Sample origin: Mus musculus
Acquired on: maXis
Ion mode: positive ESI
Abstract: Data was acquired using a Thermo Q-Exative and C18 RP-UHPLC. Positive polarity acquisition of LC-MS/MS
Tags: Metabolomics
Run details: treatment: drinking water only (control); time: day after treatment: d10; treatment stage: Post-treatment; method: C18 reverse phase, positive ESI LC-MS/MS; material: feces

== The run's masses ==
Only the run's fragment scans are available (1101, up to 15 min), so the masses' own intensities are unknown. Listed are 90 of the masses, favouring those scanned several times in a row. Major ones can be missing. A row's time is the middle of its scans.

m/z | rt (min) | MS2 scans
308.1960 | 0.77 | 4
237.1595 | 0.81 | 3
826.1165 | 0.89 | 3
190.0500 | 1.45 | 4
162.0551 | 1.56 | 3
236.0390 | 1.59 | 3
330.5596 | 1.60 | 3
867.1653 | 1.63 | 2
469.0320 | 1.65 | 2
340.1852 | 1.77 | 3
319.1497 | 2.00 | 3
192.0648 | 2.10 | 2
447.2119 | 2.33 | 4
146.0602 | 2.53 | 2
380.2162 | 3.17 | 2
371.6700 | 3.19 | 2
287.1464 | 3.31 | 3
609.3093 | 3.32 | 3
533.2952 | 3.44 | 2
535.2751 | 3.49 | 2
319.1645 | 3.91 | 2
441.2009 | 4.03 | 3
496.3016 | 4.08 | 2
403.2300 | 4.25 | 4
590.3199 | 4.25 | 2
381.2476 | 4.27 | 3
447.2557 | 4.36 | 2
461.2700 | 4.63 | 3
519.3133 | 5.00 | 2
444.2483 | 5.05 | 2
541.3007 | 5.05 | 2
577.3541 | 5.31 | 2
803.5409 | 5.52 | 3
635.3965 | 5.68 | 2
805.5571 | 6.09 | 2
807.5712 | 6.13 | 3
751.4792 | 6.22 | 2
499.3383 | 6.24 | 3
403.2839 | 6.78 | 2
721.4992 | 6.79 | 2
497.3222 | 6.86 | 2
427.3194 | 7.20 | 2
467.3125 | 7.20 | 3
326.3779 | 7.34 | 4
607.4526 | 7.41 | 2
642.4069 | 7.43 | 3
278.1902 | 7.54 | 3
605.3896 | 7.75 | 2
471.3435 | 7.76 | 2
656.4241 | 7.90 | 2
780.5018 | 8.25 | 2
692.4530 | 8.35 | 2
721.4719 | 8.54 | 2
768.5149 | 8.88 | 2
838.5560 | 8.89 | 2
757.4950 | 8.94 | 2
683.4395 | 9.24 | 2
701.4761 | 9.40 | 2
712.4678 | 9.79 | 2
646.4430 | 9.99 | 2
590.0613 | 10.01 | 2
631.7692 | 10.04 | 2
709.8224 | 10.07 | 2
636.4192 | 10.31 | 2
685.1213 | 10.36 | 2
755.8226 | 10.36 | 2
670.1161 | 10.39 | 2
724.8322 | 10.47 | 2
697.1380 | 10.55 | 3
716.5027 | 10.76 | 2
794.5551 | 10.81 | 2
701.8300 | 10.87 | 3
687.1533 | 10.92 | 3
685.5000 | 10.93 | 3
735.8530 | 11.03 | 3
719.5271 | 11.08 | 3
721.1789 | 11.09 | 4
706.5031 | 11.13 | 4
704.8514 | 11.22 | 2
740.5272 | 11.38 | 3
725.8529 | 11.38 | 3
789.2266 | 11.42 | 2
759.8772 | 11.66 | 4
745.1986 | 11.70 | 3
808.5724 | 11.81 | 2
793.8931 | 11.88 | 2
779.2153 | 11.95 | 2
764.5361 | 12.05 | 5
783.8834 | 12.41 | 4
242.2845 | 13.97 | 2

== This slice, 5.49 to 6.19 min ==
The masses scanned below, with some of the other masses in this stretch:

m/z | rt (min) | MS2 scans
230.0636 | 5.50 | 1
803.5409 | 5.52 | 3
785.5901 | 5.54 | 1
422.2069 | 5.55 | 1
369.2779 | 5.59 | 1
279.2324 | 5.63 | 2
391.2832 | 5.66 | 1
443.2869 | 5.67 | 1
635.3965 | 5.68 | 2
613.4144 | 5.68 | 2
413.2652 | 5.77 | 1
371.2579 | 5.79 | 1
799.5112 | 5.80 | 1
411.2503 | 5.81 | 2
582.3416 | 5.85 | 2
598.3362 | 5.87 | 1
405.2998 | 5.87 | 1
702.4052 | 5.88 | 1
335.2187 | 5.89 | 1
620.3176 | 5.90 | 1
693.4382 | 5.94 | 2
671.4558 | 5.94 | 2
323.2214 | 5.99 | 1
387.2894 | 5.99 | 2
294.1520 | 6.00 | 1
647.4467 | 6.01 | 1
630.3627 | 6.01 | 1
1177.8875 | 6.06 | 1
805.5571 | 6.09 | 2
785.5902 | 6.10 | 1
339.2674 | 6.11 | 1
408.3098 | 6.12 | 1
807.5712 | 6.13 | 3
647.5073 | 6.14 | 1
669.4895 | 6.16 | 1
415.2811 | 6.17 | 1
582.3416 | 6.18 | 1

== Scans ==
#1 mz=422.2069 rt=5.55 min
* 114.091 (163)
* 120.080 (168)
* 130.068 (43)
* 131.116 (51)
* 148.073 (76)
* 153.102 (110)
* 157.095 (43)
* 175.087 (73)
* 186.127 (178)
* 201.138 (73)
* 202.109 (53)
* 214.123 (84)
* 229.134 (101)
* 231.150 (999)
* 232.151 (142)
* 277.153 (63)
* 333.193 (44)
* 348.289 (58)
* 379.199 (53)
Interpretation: Tentative composition C24H28N3O4+.
Peaks: 114.091 = C6H12NO+; 120.080 = C8H10N+; 153.102 = C8H13N2O+; 175.087 = C10H11N2O+; 186.127 = C13H16N+; 201.138 = C13H17N2+; 214.123 = C14H16NO+; 229.134 = C14H17N2O+; 231.150 = C14H19N2O+; 277.153 = C15H21N2O3+; 379.199 = C23H27N2O3+ loss of HNCO

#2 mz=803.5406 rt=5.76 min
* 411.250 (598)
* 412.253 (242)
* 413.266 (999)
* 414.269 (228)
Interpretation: Ion formula C48H76NaO8+; adduct and structure open. Likely class: Steroids and steroid derivatives.

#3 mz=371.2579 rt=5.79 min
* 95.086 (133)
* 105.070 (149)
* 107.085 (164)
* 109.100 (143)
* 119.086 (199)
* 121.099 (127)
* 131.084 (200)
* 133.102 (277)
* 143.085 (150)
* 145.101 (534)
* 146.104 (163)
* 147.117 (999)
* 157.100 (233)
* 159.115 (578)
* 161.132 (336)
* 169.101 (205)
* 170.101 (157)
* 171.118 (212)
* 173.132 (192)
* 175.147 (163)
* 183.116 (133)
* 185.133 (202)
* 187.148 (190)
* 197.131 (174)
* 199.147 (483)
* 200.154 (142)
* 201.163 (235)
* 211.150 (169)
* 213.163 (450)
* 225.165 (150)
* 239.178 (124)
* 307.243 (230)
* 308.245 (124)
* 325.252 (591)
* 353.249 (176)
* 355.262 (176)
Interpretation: Ion formula C24H35O3+; adduct and structure open. Likely class: Steroids and steroid derivatives.
Peaks: 95.086 = C7H11+; 105.070 = C8H9+; 107.085 = C8H11+; 109.100 = C8H13+; 119.086 = C9H11+; 131.084 = C10H11+; 133.102 = C10H13+; 143.085 = C11H11+; 145.101 = C11H13+; 147.117 = C11H15+; 157.100 = C12H13+; 161.132 = C12H17+; 169.101 = C13H13+; 173.132 = C13H17+; 175.147 = C13H19+; 183.116 = C14H15+; 185.133 = C14H17+; 187.148 = C14H19+; 197.131 = C15H17+; 199.147 = C15H19+; 200.154 = C15H20+•; 201.163 = C15H21+; 213.163 = C16H21+; 239.178 = C18H23+; 307.243 = C23H31+ loss of CH2O2 + H2O; 325.252 = C23H33O+ loss of CH2O2; 353.249 = C24H33O2+ loss of H2O
Structure candidates for C24H34O3 [M+H]+, most likely first: CC(CCC(=O)O)C1CCC2C3C=CC4C=CCCC4(C)C3CC(=O)C12C (in silico), p=0.10; 3-Oxo-5beta-chola-8(14),11-dien-24-oic Acid, CC(CCC(=O)O)C1CCC2=C3CCC4CC(=O)CCC4(C)C3C=CC21C, p=0.04; not listed, p=0.86

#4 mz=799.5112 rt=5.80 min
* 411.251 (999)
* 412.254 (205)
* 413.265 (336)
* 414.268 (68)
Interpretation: Ion formula C48H72NaO8+; adduct and structure open. Likely class: Steroids and steroid derivatives.

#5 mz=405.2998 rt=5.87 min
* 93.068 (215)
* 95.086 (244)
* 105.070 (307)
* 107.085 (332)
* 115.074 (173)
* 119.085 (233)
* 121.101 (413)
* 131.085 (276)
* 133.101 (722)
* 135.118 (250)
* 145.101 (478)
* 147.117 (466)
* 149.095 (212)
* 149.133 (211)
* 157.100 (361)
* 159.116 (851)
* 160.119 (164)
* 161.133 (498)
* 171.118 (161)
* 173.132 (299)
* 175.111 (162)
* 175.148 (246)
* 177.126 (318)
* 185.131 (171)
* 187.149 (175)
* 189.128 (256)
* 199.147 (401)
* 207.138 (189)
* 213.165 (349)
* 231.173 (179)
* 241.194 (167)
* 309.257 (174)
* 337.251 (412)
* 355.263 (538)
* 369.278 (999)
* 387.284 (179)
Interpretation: Ion formula C25H41O4+; adduct and structure open. Likely class: Steroids and steroid derivatives.
Peaks: 95.086 = C7H11+; 105.070 = C8H9+; 107.085 = C8H11+; 119.085 = C9H11+; 121.101 = C9H13+; 131.085 = C10H11+; 133.101 = C10H13+; 145.101 = C11H13+; 147.117 = C11H15+; 149.095 = C10H13O+; 149.133 = C11H17+; 157.100 = C12H13+; 159.116 = C12H15+; 161.133 = C12H17+; 173.132 = C13H17+; 175.111 = C12H15O+; 175.148 = C13H19+; 177.126 = C12H17O+; 185.131 = C14H17+; 189.128 = C13H17O+; 199.147 = C15H19+; 207.138 = C13H19O2+; 213.165 = C16H21+; 231.173 = C16H23O+; 241.194 = C18H25+; 309.257 = C23H33+; 337.251 = C24H33O+; 355.263 = C24H35O2+; 369.278 = C25H37O2+ loss of 2 H2O

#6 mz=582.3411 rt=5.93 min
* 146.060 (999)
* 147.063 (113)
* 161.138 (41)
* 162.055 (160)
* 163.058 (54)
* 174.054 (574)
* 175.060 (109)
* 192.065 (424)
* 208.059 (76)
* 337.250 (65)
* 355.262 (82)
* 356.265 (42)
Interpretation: Tentative composition C34H48NO7+. This scan alone may not settle the call.
Peaks: 146.060 = C9H8NO+; 162.055 = C9H8NO2+; 174.054 = C10H8NO2+; 192.065 = C10H10NO3+; 208.059 = C10H10NO4+; 337.250 = C24H33O+; 355.262 = C24H35O2+

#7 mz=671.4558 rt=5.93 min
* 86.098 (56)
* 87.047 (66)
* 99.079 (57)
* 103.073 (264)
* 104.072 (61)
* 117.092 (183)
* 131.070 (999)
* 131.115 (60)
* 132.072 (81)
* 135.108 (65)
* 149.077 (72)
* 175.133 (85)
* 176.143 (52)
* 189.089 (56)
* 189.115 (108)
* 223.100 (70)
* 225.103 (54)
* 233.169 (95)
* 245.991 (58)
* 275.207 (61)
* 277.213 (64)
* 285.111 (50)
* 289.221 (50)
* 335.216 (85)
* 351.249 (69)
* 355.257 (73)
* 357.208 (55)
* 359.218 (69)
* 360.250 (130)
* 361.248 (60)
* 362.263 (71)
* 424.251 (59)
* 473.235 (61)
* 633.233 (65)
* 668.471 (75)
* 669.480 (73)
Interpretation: Tentative composition C33H67O13+. This scan alone may not settle the call.
Peaks: 131.070 = C6H11O3+; 175.133 = C9H19O3+; 285.111 = C17H17O4+; 357.208 = C22H29O4+
Structure candidates for C33H66O13 [M+H]+, most likely first: CC(O)COC(C)COC(C)COC(C)COC(C)COC(C)COC(C)COC(C)COC(C)COC(C)COCCC(=O)O, p=0.29; not listed, p=0.71

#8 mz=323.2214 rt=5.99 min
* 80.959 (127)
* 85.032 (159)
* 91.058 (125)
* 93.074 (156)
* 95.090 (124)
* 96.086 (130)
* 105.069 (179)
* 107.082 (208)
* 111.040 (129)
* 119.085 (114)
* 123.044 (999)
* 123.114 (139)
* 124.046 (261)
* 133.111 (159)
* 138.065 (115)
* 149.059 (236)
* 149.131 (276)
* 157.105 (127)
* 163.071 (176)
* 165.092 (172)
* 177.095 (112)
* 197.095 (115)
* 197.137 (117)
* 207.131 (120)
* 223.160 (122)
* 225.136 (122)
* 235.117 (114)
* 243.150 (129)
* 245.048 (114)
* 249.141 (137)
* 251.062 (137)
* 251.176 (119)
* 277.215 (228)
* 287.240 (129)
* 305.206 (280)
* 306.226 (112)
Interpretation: Likely formula C19H30O4 ([M+H]+, ion C19H31O4+). Some main peaks are unassigned, so the spectrum may be mixed.

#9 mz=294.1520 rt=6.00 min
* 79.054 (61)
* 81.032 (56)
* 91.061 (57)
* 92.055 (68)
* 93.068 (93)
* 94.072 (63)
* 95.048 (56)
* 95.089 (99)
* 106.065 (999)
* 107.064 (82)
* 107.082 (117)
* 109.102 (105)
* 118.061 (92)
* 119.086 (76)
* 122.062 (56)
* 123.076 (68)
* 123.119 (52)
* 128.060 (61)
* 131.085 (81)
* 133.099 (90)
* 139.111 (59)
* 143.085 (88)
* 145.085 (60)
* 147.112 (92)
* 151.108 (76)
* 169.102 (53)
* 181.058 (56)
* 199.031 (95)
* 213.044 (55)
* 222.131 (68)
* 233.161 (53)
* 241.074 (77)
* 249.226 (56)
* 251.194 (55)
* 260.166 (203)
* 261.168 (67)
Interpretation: Likely formula C16H23NO2S ([M+H]+, ion C16H24NO2S+).
Peaks: 79.054 = C6H7+; 106.065 = C7H8N+; 109.102 = C8H13+; 122.062 = C4H12NOS+; 131.085 = C10H11+; 139.111 = C9H15O+; 143.085 = C11H11+; 222.131 = C13H20NS+ loss of C3H4O2

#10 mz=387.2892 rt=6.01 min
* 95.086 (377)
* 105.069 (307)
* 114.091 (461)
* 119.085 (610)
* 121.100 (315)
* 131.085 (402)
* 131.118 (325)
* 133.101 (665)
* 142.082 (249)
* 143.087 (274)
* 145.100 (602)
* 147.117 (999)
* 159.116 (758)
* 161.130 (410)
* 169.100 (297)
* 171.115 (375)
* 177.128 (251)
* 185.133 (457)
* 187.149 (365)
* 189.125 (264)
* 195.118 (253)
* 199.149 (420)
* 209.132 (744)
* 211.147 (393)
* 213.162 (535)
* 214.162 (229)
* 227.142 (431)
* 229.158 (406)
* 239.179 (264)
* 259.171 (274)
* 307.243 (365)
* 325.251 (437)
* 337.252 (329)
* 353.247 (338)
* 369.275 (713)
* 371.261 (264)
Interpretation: Ion formula C25H39O3+; adduct and structure open. Likely class: Steroids and steroid derivatives.
Peaks: 95.086 = C7H11+; 105.069 = C8H9+; 119.085 = C9H11+; 121.100 = C9H13+; 131.085 = C10H11+; 133.101 = C10H13+; 145.100 = C11H13+; 147.117 = C11H15+; 159.116 = C12H15+; 169.100 = C13H13+; 185.133 = C14H17+; 187.149 = C14H19+; 195.118 = C15H15+; 199.149 = C15H19+; 209.132 = C16H17+; 211.147 = C16H19+; 213.162 = C16H21+; 227.142 = C16H19O+; 229.158 = C16H21O+; 239.179 = C18H23+; 307.243 = C23H31+; 325.251 = C23H33O+ loss of C2H6O2; 337.252 = C24H33O+; 353.247 = C24H33O2+
Structure candidates for C25H42O5 [M+H-2H2O]+, most likely first: Cholic Acid, Methyl Ester, COC(=O)CCC(C)C1CCC2C3C(O)CC4CC(O)CCC4(C)C3CC(O)C12C, p=0.10; CC(CC(=O)OCCO)C1CCC2C3C(O)CC4CC(O)CCC4(C)C3CCC12C, p=0.06; not listed, p=0.84

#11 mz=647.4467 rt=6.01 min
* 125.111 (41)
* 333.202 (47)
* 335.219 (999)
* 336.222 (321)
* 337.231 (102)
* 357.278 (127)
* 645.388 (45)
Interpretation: Tentative composition C36H64NaO8+.
Peaks: 333.202 = C18H30NaO4+

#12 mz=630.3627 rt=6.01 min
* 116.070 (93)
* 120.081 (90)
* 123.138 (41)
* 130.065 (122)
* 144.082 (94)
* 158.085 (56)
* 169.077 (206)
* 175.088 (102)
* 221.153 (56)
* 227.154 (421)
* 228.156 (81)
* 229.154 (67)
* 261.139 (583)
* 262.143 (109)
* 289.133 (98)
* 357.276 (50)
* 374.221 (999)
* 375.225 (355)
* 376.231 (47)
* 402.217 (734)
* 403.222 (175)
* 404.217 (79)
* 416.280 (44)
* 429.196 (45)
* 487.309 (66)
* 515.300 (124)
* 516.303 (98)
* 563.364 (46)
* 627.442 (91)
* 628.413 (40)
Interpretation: Fragments with one fitting formula: 130.065 C9H8N+, 120.081 C8H10N+, 116.070 C5H10NO2+.

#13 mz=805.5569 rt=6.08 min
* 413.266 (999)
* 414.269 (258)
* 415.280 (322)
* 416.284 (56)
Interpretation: Tentatively CC(CCC(=O)O)C1CCC2C3C(O)CC4CC(OC(=O)CCC(C)C5CCC6C7C(O)CC8CC(O)CCC8(C)C7CC(O)C56C)CCC4(C)C3CCC12C or a related isomer (C48H78O8, [M+Na]+). Another ion of the same compound would help confirm this.
Peaks: 415.280 = C24H40NaO4+

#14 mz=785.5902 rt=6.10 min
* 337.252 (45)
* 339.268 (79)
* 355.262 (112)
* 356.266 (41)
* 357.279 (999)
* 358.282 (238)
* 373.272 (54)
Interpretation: Ion formula C48H81O8+; adduct and structure open. Likely class: Steroids and steroid derivatives.
Peaks: 337.252 = C24H33O+; 339.268 = C24H35O+; 355.262 = C24H35O2+; 357.279 = C24H37O2+; 373.272 = C24H37O3+

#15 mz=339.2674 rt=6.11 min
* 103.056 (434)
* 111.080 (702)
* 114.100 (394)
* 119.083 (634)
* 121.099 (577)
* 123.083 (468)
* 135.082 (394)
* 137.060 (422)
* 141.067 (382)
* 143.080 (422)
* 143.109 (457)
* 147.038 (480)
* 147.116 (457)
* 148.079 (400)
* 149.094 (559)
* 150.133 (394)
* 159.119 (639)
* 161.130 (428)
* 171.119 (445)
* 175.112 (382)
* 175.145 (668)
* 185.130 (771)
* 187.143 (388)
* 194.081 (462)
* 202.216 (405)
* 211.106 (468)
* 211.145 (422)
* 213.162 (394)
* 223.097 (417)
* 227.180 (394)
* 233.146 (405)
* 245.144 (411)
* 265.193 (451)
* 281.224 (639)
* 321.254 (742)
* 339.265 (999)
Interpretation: Tentative composition C24H35O+. Some main peaks are unassigned, so the spectrum may be mixed.

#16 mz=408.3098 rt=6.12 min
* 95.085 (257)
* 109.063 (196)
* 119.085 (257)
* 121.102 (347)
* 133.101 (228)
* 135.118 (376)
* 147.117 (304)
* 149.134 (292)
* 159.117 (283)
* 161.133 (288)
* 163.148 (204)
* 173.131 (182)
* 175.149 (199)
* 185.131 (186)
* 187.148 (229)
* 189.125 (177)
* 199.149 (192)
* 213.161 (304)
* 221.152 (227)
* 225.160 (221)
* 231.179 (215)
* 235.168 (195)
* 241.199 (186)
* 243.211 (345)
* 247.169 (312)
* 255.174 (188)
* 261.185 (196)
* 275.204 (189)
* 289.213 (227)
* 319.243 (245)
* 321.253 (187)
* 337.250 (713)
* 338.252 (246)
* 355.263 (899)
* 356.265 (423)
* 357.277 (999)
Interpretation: Ion formula C24H42NO4+; adduct and structure open. Likely class: Steroids and steroid derivatives.
Peaks: 95.085 = C7H11+; 119.085 = C9H11+; 121.102 = C9H13+; 133.101 = C10H13+; 147.117 = C11H15+; 159.117 = C12H15+; 161.133 = C12H17+; 163.148 = C12H19+; 173.131 = C13H17+; 175.149 = C13H19+; 185.131 = C14H17+; 187.148 = C14H19+; 199.149 = C15H19+; 221.152 = C14H21O2+; 235.168 = C15H23O2+; 243.211 = C18H27+; 247.169 = C16H23O2+; 261.185 = C17H25O2+; 319.243 = C24H31+; 337.250 = C24H33O+; 355.263 = C24H35O2+ loss of 2 H2O + NH3

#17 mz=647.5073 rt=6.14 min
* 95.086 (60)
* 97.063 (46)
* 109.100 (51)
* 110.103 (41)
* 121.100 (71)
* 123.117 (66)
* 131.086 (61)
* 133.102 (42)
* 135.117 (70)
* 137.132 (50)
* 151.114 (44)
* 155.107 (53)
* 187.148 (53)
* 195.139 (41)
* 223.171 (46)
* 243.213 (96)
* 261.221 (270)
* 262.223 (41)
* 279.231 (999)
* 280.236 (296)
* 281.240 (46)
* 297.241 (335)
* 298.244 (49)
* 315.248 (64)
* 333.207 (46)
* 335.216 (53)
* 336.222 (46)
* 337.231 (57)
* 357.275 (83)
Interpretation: Tentative composition C36H71O9+.
Peaks: 95.086 = C7H11+; 109.100 = C8H13+; 121.100 = C9H13+; 123.117 = C9H15+; 131.086 = C10H11+; 133.102 = C10H13+; 135.117 = C10H15+; 137.132 = C10H17+; 187.148 = C14H19+; 195.139 = C12H19O2+; 261.221 = C18H29O+; 279.231 = C18H31O2+; 297.241 = C18H33O3+; 333.207 = C20H29O4+

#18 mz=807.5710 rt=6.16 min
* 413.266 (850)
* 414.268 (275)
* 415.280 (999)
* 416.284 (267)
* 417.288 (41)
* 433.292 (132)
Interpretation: Ion formula C48H80NaO8+; adduct and structure open.
Peaks: 415.280 = C24H40NaO4+

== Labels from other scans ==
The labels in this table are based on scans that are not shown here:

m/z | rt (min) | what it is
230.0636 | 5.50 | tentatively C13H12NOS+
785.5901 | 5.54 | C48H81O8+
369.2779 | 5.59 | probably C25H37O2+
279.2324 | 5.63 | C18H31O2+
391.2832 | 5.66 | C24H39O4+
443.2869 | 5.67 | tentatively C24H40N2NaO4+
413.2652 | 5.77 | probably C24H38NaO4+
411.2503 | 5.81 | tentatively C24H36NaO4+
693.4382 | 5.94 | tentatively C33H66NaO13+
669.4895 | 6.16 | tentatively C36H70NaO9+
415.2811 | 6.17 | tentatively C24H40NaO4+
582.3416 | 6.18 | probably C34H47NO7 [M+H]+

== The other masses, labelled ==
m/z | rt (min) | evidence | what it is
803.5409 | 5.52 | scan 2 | C48H76NaO8+
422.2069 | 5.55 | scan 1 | tentatively C24H28N3O4+
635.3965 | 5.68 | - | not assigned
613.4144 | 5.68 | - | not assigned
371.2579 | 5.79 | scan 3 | C24H35O3+
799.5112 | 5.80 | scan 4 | C48H72NaO8+
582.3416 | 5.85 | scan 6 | tentatively C34H48NO7+
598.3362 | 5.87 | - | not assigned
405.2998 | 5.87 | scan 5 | C25H41O4+
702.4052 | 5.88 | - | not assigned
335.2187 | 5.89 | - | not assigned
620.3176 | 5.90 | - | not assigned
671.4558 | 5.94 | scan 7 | tentatively C33H67O13+
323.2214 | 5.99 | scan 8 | probably C19H30O4 [M+H]+ (the spectrum may be mixed)
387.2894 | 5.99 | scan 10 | C25H39O3+
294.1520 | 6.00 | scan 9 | probably C16H23NO2S [M+H]+
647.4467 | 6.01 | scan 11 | tentatively C36H64NaO8+
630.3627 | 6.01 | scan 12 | not assigned
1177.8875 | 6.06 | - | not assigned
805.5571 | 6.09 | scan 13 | tentatively CC(CCC(=O)O)C1CCC2C3C(O)CC4CC(OC(=O)CCC(C)C5CCC6C7C(O)CC8CC(O)CCC8(C)C7CC(O)C56C)CCC4(C)C3CCC12C or an isomer, C48H78O8 [M+Na]+
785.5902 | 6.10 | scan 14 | C48H81O8+
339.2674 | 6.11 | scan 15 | tentatively C24H35O+ (the spectrum may be mixed)
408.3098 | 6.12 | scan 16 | C24H42NO4+
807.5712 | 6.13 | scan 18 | C48H80NaO8+
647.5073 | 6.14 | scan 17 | tentatively C36H71O9+